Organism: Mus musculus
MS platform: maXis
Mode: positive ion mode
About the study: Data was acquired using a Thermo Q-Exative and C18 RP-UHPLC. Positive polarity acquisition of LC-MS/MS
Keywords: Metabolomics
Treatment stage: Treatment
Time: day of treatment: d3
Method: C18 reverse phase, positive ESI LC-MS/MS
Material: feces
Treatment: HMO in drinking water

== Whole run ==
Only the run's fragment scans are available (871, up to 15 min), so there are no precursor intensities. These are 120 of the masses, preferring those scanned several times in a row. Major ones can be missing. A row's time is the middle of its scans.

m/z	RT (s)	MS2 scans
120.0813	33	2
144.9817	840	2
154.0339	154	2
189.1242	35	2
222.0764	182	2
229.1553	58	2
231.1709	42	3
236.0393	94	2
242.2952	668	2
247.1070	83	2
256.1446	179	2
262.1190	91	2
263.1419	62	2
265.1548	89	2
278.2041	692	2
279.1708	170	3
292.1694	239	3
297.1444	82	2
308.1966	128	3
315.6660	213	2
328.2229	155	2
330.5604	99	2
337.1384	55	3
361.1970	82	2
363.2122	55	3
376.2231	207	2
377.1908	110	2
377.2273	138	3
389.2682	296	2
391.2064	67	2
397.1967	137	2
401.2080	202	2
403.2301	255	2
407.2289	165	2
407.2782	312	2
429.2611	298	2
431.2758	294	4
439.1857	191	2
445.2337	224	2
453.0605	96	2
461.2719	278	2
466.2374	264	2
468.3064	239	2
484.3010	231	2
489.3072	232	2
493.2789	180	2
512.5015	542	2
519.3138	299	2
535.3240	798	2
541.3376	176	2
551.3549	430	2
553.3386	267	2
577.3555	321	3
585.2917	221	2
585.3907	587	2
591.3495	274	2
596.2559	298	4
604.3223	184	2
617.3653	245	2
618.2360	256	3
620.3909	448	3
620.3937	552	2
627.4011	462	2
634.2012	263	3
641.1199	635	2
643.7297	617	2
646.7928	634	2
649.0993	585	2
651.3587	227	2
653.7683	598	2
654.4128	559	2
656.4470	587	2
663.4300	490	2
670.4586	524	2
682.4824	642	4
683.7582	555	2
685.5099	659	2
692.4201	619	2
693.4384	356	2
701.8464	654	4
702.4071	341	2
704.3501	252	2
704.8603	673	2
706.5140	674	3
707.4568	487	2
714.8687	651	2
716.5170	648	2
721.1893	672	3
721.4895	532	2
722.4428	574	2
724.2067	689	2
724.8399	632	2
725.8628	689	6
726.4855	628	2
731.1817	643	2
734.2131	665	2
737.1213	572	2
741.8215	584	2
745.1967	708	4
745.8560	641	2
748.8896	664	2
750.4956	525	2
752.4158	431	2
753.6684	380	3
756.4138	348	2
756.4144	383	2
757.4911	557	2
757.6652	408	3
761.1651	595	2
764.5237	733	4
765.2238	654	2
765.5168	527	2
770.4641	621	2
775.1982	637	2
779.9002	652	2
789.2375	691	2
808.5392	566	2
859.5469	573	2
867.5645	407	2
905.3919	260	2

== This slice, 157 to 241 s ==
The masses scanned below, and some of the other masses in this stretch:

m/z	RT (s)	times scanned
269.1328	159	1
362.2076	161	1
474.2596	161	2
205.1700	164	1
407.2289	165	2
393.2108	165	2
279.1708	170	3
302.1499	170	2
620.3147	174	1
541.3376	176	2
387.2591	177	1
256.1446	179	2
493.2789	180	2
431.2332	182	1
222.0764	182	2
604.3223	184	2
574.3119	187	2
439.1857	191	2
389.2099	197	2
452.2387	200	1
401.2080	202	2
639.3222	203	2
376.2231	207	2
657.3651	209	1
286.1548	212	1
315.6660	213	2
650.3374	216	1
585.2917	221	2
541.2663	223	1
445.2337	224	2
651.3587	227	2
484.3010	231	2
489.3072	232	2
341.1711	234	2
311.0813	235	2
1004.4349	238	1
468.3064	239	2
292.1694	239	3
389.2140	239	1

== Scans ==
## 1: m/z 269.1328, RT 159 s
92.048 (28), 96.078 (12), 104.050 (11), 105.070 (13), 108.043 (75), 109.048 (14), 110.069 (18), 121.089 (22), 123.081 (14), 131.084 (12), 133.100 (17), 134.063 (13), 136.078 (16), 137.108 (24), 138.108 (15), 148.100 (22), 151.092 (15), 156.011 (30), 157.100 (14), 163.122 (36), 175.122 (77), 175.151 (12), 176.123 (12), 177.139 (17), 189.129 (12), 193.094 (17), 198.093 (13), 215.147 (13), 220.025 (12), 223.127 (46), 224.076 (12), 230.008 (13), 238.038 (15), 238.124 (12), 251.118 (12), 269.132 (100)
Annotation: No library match. Candidate ion formulas, none certain: C13H21N2O2S+ 0.65. Top candidate: [M+H]+ of C13H20N2O2S. Assuming C13H21N2O2S+: assigned ions: 223.127 C12H19N2S+, 177.139 C11H17N2+, 175.122 C11H15N2+, 163.122 C10H15N2+, 157.100 C12H13+, 156.011 C6H6NO2S+, 137.108 C8H13N2+, 136.078 C5H14NOS+, 134.063 C5H12NOS+, 133.100 C10H13+, 108.043 C6H6NO+, 105.070 C8H9+, 104.050 C7H6N+. Losses from the precursor: CH2O2 to 223.127.

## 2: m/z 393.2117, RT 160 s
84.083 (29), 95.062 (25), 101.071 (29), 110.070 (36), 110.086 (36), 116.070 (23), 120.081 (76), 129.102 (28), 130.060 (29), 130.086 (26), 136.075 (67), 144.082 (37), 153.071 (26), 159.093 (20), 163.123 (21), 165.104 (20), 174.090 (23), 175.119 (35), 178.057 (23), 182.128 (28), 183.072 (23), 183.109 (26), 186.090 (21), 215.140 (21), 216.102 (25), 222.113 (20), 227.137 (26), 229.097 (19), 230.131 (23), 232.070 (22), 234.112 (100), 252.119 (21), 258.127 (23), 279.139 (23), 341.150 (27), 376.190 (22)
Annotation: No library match. Formula: undetermined. By mass alone: 130.086 C6H12NO2+, 120.081 C8H10N+, 116.070 C5H10NO2+, 101.071 C4H9N2O+.

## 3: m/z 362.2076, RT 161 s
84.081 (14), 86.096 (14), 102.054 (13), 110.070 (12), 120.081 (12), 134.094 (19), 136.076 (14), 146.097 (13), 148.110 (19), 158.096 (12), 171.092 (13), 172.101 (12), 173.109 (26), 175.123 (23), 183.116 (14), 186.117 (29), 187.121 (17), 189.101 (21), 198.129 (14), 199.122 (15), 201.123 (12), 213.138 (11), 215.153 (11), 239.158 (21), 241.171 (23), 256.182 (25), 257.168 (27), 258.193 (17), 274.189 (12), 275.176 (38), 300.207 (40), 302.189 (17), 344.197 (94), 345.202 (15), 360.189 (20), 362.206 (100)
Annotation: C19H28N3O4+; most likely C19H27N3O4 as [M+H]+. No structure assigned. This scan alone may not settle the call.
Peak formulas, by exact mass: 84.081 = C5H10N+ | 86.096 = C5H12N+ | 102.054 = C4H8NO2+ | 120.081 = C8H10N+ | 136.076 = C8H10NO+ | 146.097 = C10H12N+ | 158.096 = C11H12N+ | 171.092 = C11H11N2+ loss of C8H17NO4 | 175.123 = C11H15N2+ loss of C8H13NO4 | 183.116 = C14H15+ loss of C5H13N3O4 | 189.101 = C11H13N2O+ loss of C8H15NO3 | 199.122 = C13H15N2+ loss of C6H13NO4 | 201.123 = C9H17N2O3+ loss of C10H11NO | 213.138 = C14H17N2+ loss of C5H11NO4 | 215.153 = C14H19N2+ loss of C5H9NO4 | 241.171 = C16H21N2+ loss of C3H7NO4 | 256.182 = C18H24O+• | 275.176 = C16H23N2O2+ loss of C3H5NO2 | 300.207 = C18H26N3O+ loss of CH2O3 | 344.197 = C19H26N3O3+ loss of H2O | 362.206 = precursor

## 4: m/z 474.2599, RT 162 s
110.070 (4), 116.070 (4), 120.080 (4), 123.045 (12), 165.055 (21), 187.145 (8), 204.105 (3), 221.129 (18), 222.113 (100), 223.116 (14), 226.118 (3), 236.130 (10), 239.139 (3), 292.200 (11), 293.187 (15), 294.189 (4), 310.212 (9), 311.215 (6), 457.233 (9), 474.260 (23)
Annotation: C25H36N3O6+; most likely C25H35N3O6 as [M+H]+. No structure assigned. Likely class: Phenols.
Peak formulas, by exact mass: 110.070 = C5H8N3+ | 116.070 = C5H10NO2+ | 120.080 = C8H10N+ | 123.045 = C7H7O2+ | 165.055 = C9H9O3+ | 187.145 = C9H19N2O2+ | 221.129 = C12H17N2O2+ | 222.113 = C15H14N2+• | 236.130 = C16H16N2+• | 292.200 = C16H26N3O2+ loss of C9H10O4 | 293.187 = C19H23N3+• | 310.212 = C16H28N3O3+ loss of C9H8O3 | 457.233 = C25H33N2O6+ loss of NH3 | 474.260 = precursor
Ranked candidates for C25H35N3O6 [M+H]+: Di-dihydrocaffeoyl spermidine, O=C(CCc1ccc(O)c(O)c1)NCCCCNCCCNC(=O)CCc1ccc(O)c(O)c1 0.25 | NCCCCN(CCCNC(=O)CCc1ccc(O)c(O)c1)C(=O)CCc1ccc(O)c(O)c1 0.20 | NCCCN(CCCCNC(=O)CCc1ccc(O)c(O)c1)C(=O)CCc1ccc(O)c(O)c1 0.17 | not listed 0.38

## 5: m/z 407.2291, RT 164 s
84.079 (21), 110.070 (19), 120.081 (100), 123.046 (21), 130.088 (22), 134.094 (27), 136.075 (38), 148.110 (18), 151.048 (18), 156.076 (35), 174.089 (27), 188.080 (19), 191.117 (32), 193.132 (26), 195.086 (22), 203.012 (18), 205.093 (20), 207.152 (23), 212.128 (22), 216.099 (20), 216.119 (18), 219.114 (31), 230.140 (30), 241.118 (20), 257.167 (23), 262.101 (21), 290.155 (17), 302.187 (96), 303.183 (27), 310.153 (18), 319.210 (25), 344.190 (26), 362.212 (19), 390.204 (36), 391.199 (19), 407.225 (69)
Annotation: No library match. Candidate ion formulas, none certain: C23H32N2NaO3+ 0.11. By mass alone: 156.076 C6H10N3O2+, 120.081 C8H10N+.

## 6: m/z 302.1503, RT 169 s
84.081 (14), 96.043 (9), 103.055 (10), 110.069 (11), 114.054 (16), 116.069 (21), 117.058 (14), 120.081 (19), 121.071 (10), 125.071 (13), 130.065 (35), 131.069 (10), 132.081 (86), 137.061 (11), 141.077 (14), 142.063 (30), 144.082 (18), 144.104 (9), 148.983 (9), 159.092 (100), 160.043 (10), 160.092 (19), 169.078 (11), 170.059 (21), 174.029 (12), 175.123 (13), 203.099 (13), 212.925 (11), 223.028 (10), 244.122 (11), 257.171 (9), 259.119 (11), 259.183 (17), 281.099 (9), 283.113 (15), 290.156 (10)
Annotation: Tentatively trp-pro, NC(Cc1c[nH]c2ccccc12)C(=O)N1CCCC1C(=O)O or a related isomer (C16H19N3O3, [M+H]+). Likely class: Carboxylic acids and derivatives.
Peak formulas, by exact mass: 84.081 = C5H10N+ | 114.054 = C5H8NO2+ loss of C11H12N2O | 117.058 = C8H7N+• | 120.081 = C8H10N+ loss of C8H10N2O3 | 125.071 = C6H9N2O+ loss of C10H11NO2 | 130.065 = C9H8N+ loss of C7H12N2O3 | 132.081 = C9H10N+ loss of C7H10N2O3 | 159.092 = C10H11N2+ loss of C6H9NO3 | 170.059 = C11H8NO+ loss of C5H12N2O2 | 175.123 = C11H15N2+ loss of C5H5NO3 | 259.119 = C15H17NO3+•
Ranked candidates for C16H19N3O3 [M+H]+: trp-pro, NC(Cc1c[nH]c2ccccc12)C(=O)N1CCCC1C(=O)O 0.45 | not listed 0.55

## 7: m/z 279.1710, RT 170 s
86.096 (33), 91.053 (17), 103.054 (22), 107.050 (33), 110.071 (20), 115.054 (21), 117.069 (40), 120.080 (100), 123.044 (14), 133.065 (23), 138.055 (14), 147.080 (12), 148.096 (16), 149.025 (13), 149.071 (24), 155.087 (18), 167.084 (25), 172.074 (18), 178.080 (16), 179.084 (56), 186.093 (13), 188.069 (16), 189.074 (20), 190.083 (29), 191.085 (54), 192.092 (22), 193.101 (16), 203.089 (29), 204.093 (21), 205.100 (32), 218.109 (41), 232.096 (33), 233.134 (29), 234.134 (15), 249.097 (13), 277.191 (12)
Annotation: Ion formula C15H23N2O3+; adduct and structure open. This scan alone may not settle the call.

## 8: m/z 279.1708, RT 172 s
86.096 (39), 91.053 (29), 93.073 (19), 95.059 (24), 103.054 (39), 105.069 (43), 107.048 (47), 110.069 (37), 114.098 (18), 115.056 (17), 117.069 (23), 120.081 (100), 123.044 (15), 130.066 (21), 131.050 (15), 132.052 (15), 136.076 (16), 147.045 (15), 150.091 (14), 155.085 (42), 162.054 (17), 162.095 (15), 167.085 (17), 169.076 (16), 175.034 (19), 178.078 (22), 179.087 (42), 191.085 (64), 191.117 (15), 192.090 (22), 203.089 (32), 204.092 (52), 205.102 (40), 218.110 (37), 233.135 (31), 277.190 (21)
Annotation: Ion formula probably C15H23N2O3+.

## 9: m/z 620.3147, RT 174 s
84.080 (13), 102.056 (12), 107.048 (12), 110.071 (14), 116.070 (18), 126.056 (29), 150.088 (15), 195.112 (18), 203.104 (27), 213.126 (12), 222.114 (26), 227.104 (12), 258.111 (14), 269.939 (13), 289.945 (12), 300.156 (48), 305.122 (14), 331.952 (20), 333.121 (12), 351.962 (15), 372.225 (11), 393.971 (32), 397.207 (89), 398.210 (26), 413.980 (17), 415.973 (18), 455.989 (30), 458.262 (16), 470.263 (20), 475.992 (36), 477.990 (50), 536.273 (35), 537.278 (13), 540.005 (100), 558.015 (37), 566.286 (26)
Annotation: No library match. Formula: undetermined. Losses from the precursor: C6H10O5 to 458.262. By mass alone: 116.070 C5H10NO2+, 110.071 C5H8N3+, 84.080 C5H10N+.

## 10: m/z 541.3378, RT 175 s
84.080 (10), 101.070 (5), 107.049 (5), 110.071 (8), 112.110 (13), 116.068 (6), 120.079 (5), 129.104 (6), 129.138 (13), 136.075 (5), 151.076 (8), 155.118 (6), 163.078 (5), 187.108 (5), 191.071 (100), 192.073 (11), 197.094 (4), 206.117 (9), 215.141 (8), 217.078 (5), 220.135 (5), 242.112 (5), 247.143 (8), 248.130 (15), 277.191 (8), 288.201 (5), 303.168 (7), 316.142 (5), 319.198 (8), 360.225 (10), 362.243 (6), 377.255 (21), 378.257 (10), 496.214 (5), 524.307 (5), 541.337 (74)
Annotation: C30H45N4O5+; most likely C30H44N4O5 as [M+H]+. No structure assigned.
Peak formulas, by exact mass: 84.080 = C5H10N+ | 107.049 = C7H7O+ | 110.071 = C5H8N3+ | 129.138 = C7H17N2+ | 136.075 = C8H10NO+ | 155.118 = C8H15N2O+ | 187.108 = C8H15N2O3+ | 191.071 = C11H11O3+ | 206.117 = C12H16NO2+ | 242.112 = C10H16N3O4+ | 247.143 = C14H19N2O2+ | 248.130 = C17H16N2+• | 277.191 = C16H25N2O2+ | 303.168 = C17H23N2O3+ | 319.198 = C13H27N4O5+ | 362.243 = C20H32N3O3+ loss of C10H13NO2 | 377.255 = C20H33N4O3+ loss of C10H12O2 | 541.337 = precursor

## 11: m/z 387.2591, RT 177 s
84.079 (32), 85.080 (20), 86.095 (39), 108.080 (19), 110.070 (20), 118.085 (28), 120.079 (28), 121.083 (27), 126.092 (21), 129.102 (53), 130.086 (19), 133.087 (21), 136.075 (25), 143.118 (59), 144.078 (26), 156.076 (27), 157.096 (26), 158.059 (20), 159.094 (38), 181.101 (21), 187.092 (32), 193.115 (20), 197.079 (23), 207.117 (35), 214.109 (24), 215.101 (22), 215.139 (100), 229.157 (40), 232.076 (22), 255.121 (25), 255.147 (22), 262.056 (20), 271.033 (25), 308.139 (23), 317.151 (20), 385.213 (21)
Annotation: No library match. Formula: undetermined. By mass alone: 156.076 C6H10N3O2+, 130.086 C6H12NO2+, 126.092 C7H12NO+, 108.080 C7H10N+, 86.095 C5H12N+.

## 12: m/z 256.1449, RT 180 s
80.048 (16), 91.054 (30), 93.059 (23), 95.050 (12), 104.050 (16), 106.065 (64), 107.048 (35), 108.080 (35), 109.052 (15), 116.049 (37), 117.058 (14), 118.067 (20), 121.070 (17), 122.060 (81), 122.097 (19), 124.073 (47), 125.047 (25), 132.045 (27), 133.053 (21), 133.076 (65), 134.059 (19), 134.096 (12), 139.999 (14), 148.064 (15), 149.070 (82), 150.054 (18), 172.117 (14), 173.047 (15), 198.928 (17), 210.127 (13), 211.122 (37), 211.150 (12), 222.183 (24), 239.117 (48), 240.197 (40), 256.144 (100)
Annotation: C15H18N3O+; most likely C15H17N3O as [M+H]+. No structure assigned.
Peak formulas, by exact mass: 91.054 = C7H7+ loss of C8H11N3O | 95.050 = C6H7O+ loss of C9H11N3 | 104.050 = C7H6N+ loss of C8H12N2O | 106.065 = C7H8N+ loss of C8H10N2O | 107.048 = C5H5N3+• | 108.080 = C7H10N+ loss of C8H8N2O | 109.052 = C6H7NO+• | 116.049 = C8H6N+ loss of C7H12N2O | 117.058 = C8H7N+• | 122.060 = C7H8NO+ loss of C8H10N2 | 132.045 = C8H6NO+ loss of C7H12N2 | 133.076 = C8H9N2+ loss of C7H9NO | 134.096 = C9H12N+ loss of C6H6N2O | 149.070 = C8H9N2O+ loss of C7H9N | 211.122 = C14H15N2+ loss of CH3NO | 239.117 = C15H15N2O+ loss of NH3 | 256.144 = precursor
Ranked candidates for C15H17N3O [M+H]+: Cc1ccccc1N=C(N)Nc1ccc(O)cc1C (in silico) 0.09 | 1-(5-hydroxy-2-methylphenyl)-2-(2-methylphenyl)guanidine, Cc1ccccc1N=C(N)Nc1cc(O)ccc1C (in silico) 0.06 | Cc1ccccc1N=C(N)Nc1ccccc1CO (in silico) 0.04 | not listed 0.81

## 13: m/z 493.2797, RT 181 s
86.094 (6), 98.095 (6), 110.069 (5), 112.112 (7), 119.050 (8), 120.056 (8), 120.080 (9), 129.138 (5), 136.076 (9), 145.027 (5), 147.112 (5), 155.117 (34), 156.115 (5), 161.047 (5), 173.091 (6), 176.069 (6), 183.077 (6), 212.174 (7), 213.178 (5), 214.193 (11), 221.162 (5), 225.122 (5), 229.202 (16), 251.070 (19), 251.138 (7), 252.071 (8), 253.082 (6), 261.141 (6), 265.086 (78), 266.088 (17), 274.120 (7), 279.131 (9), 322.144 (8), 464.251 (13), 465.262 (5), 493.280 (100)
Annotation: C28H37N4O4+; most likely C28H36N4O4 as [M+H]+. No structure assigned.
Peak formulas, by exact mass: 112.112 = C7H14N+ | 120.056 = C6H6N3+ | 120.080 = C8H10N+ | 129.138 = C7H17N2+ | 136.076 = C8H10NO+ | 147.112 = C6H15N2O2+ | 155.117 = C8H15N2O+ | 173.091 = C7H13N2O3+ | 183.077 = C8H11N2O3+ | 225.122 = C11H17N2O3+ | 229.202 = C11H25N4O+ | 251.070 = C16H11O3+ | 251.138 = C13H19N2O3+ | 265.086 = C17H13O3+ | 322.144 = C20H20NO3+ loss of C8H17N3O | 464.251 = C27H34N3O4+ loss of CH3N | 493.280 = precursor
Ranked candidates for C28H36N4O4 [M+H]+: O=C1C2c3cc(ccc3OC2c2ccc(O)cc2)C2CC(O)=NCCCN1CCCCNCCCN2 0.27 | O=C1CC2NCCCNCCCCN(CCCN1)C(=O)C=Cc1ccc(O)c(c1)Oc1ccc2cc1 0.15 | O=C1CC2NCCCNCCCCN(CCCN1)C(=O)C1c3c(cccc32)OC1c1ccc(O)cc1 0.14 | not listed 0.44

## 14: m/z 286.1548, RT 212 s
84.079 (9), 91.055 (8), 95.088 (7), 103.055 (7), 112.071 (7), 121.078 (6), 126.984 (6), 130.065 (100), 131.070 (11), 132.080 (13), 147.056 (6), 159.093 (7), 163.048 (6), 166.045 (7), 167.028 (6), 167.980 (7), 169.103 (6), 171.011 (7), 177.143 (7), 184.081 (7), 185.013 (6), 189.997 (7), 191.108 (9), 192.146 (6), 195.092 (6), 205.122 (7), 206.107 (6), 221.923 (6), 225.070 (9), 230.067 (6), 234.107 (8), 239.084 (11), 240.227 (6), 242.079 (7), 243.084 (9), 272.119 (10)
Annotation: C16H20N3O2+; most likely C16H19N3O2 as [M+H]+. No structure assigned.
Peak formulas, by exact mass: 91.055 = C7H7+ loss of C9H13N3O2 | 130.065 = C9H8N+ loss of C7H12N2O2 | 132.080 = C9H10N+ loss of C7H10N2O2 | 147.056 = C8H7N2O+ loss of C8H13NO | 195.092 = C13H11N2+ loss of C3H9NO2 | 205.122 = C13H17O2+ loss of C3H3N3

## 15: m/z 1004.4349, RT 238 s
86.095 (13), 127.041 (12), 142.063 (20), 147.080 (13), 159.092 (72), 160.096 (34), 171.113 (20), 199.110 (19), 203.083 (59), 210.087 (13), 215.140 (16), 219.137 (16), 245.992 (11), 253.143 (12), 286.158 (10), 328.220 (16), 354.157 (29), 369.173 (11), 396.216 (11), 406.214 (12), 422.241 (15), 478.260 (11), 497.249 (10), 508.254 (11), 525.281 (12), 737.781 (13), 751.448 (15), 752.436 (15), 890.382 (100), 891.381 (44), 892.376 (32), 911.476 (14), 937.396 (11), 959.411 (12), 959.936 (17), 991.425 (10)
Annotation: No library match. Formula: undetermined. Losses from the precursor: CH3NO to 959.411. By mass alone: 159.092 C10H11N2+.

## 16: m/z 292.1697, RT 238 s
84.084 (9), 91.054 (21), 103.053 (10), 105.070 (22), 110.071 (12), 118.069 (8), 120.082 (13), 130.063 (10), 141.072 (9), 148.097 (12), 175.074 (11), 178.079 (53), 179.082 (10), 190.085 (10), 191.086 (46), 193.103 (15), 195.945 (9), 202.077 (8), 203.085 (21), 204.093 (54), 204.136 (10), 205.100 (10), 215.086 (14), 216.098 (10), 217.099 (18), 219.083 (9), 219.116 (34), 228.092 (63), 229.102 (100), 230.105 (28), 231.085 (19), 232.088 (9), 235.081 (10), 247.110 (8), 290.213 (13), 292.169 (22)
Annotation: Ion formula C20H22NO+; adduct and structure open.
Peak formulas, by exact mass: 91.054 = C7H7+ | 105.070 = C8H9+ loss of C12H13NO | 203.085 = C16H11+ loss of C4H11NO | 204.093 = C16H12+• | 205.100 = C16H13+ loss of C4H9NO | 215.086 = C17H11+ | 219.116 = C17H15+ loss of C3H7NO | 228.092 = C18H12+• | 229.102 = C18H13+ | 247.110 = C18H15O+ loss of C2H7N | 292.169 = precursor

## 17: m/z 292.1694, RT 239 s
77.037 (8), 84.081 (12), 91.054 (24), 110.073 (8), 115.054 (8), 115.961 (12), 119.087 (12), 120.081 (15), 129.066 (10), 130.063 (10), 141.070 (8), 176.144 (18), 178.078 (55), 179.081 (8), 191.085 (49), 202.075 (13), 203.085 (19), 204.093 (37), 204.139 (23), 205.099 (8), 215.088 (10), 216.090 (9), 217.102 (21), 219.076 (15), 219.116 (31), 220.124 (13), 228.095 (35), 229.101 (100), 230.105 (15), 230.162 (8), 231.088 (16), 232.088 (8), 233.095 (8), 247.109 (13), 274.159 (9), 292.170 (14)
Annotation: C20H22NO+; most likely C20H21NO as [M+H]+. No structure assigned.
Peak formulas, by exact mass: 84.081 = C5H10N+ | 91.054 = C7H7+ | 115.054 = C9H7+ loss of C11H15NO | 120.081 = C8H10N+ loss of C12H12O | 141.070 = C11H9+ loss of C9H13NO | 178.078 = C14H10+• | 191.085 = C15H11+ loss of C5H11NO | 203.085 = C16H11+ loss of C4H11NO | 204.093 = C16H12+• | 204.139 = C13H18NO+ loss of C7H4 | 217.102 = C17H13+ loss of C3H9NO | 219.116 = C17H15+ loss of C3H7NO | 220.124 = C17H16+• | 229.101 = C18H13+ | 233.095 = C17H13O+ loss of C3H9N | 274.159 = C20H20N+ loss of H2O | 292.170 = precursor
Ranked candidates for C20H21NO [M+H]+: CN(C)CCC=C1c2ccccc2C2OC2c2ccccc21 0.25 | CN(C)CCC=C1c2ccccc2CC(=O)c2ccccc21 (in silico) 0.11 | not listed 0.64

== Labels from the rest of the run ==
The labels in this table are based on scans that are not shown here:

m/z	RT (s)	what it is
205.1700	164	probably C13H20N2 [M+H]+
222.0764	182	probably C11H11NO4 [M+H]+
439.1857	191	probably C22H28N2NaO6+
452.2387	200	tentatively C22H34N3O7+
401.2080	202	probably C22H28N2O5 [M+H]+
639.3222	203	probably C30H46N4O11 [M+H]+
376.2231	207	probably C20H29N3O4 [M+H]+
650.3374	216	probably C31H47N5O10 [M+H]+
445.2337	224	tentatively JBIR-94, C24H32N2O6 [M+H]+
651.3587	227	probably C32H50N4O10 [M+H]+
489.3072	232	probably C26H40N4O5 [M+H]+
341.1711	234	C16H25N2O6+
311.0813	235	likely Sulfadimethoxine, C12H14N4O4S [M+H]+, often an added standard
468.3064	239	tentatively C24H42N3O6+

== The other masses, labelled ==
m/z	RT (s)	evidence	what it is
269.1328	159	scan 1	unlabelled
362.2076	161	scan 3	probably C19H27N3O4 [M+H]+
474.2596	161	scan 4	probably C25H35N3O6 [M+H]+
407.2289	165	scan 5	unlabelled
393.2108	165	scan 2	unlabelled
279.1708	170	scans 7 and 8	probably C15H23N2O3+
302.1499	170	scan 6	tentatively trp-pro or an isomer, C16H19N3O3 [M+H]+
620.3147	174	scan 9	unlabelled
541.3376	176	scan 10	probably C30H44N4O5 [M+H]+
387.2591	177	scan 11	unlabelled
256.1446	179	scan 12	probably C15H17N3O [M+H]+
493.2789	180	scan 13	probably C28H36N4O4 [M+H]+
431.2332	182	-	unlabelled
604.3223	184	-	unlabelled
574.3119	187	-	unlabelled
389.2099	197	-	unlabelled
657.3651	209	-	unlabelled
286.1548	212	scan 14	probably C16H19N3O2 [M+H]+
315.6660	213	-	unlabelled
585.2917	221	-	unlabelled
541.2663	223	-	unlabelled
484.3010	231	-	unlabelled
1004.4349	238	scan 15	unlabelled
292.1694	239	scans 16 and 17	probably C20H21NO [M+H]+
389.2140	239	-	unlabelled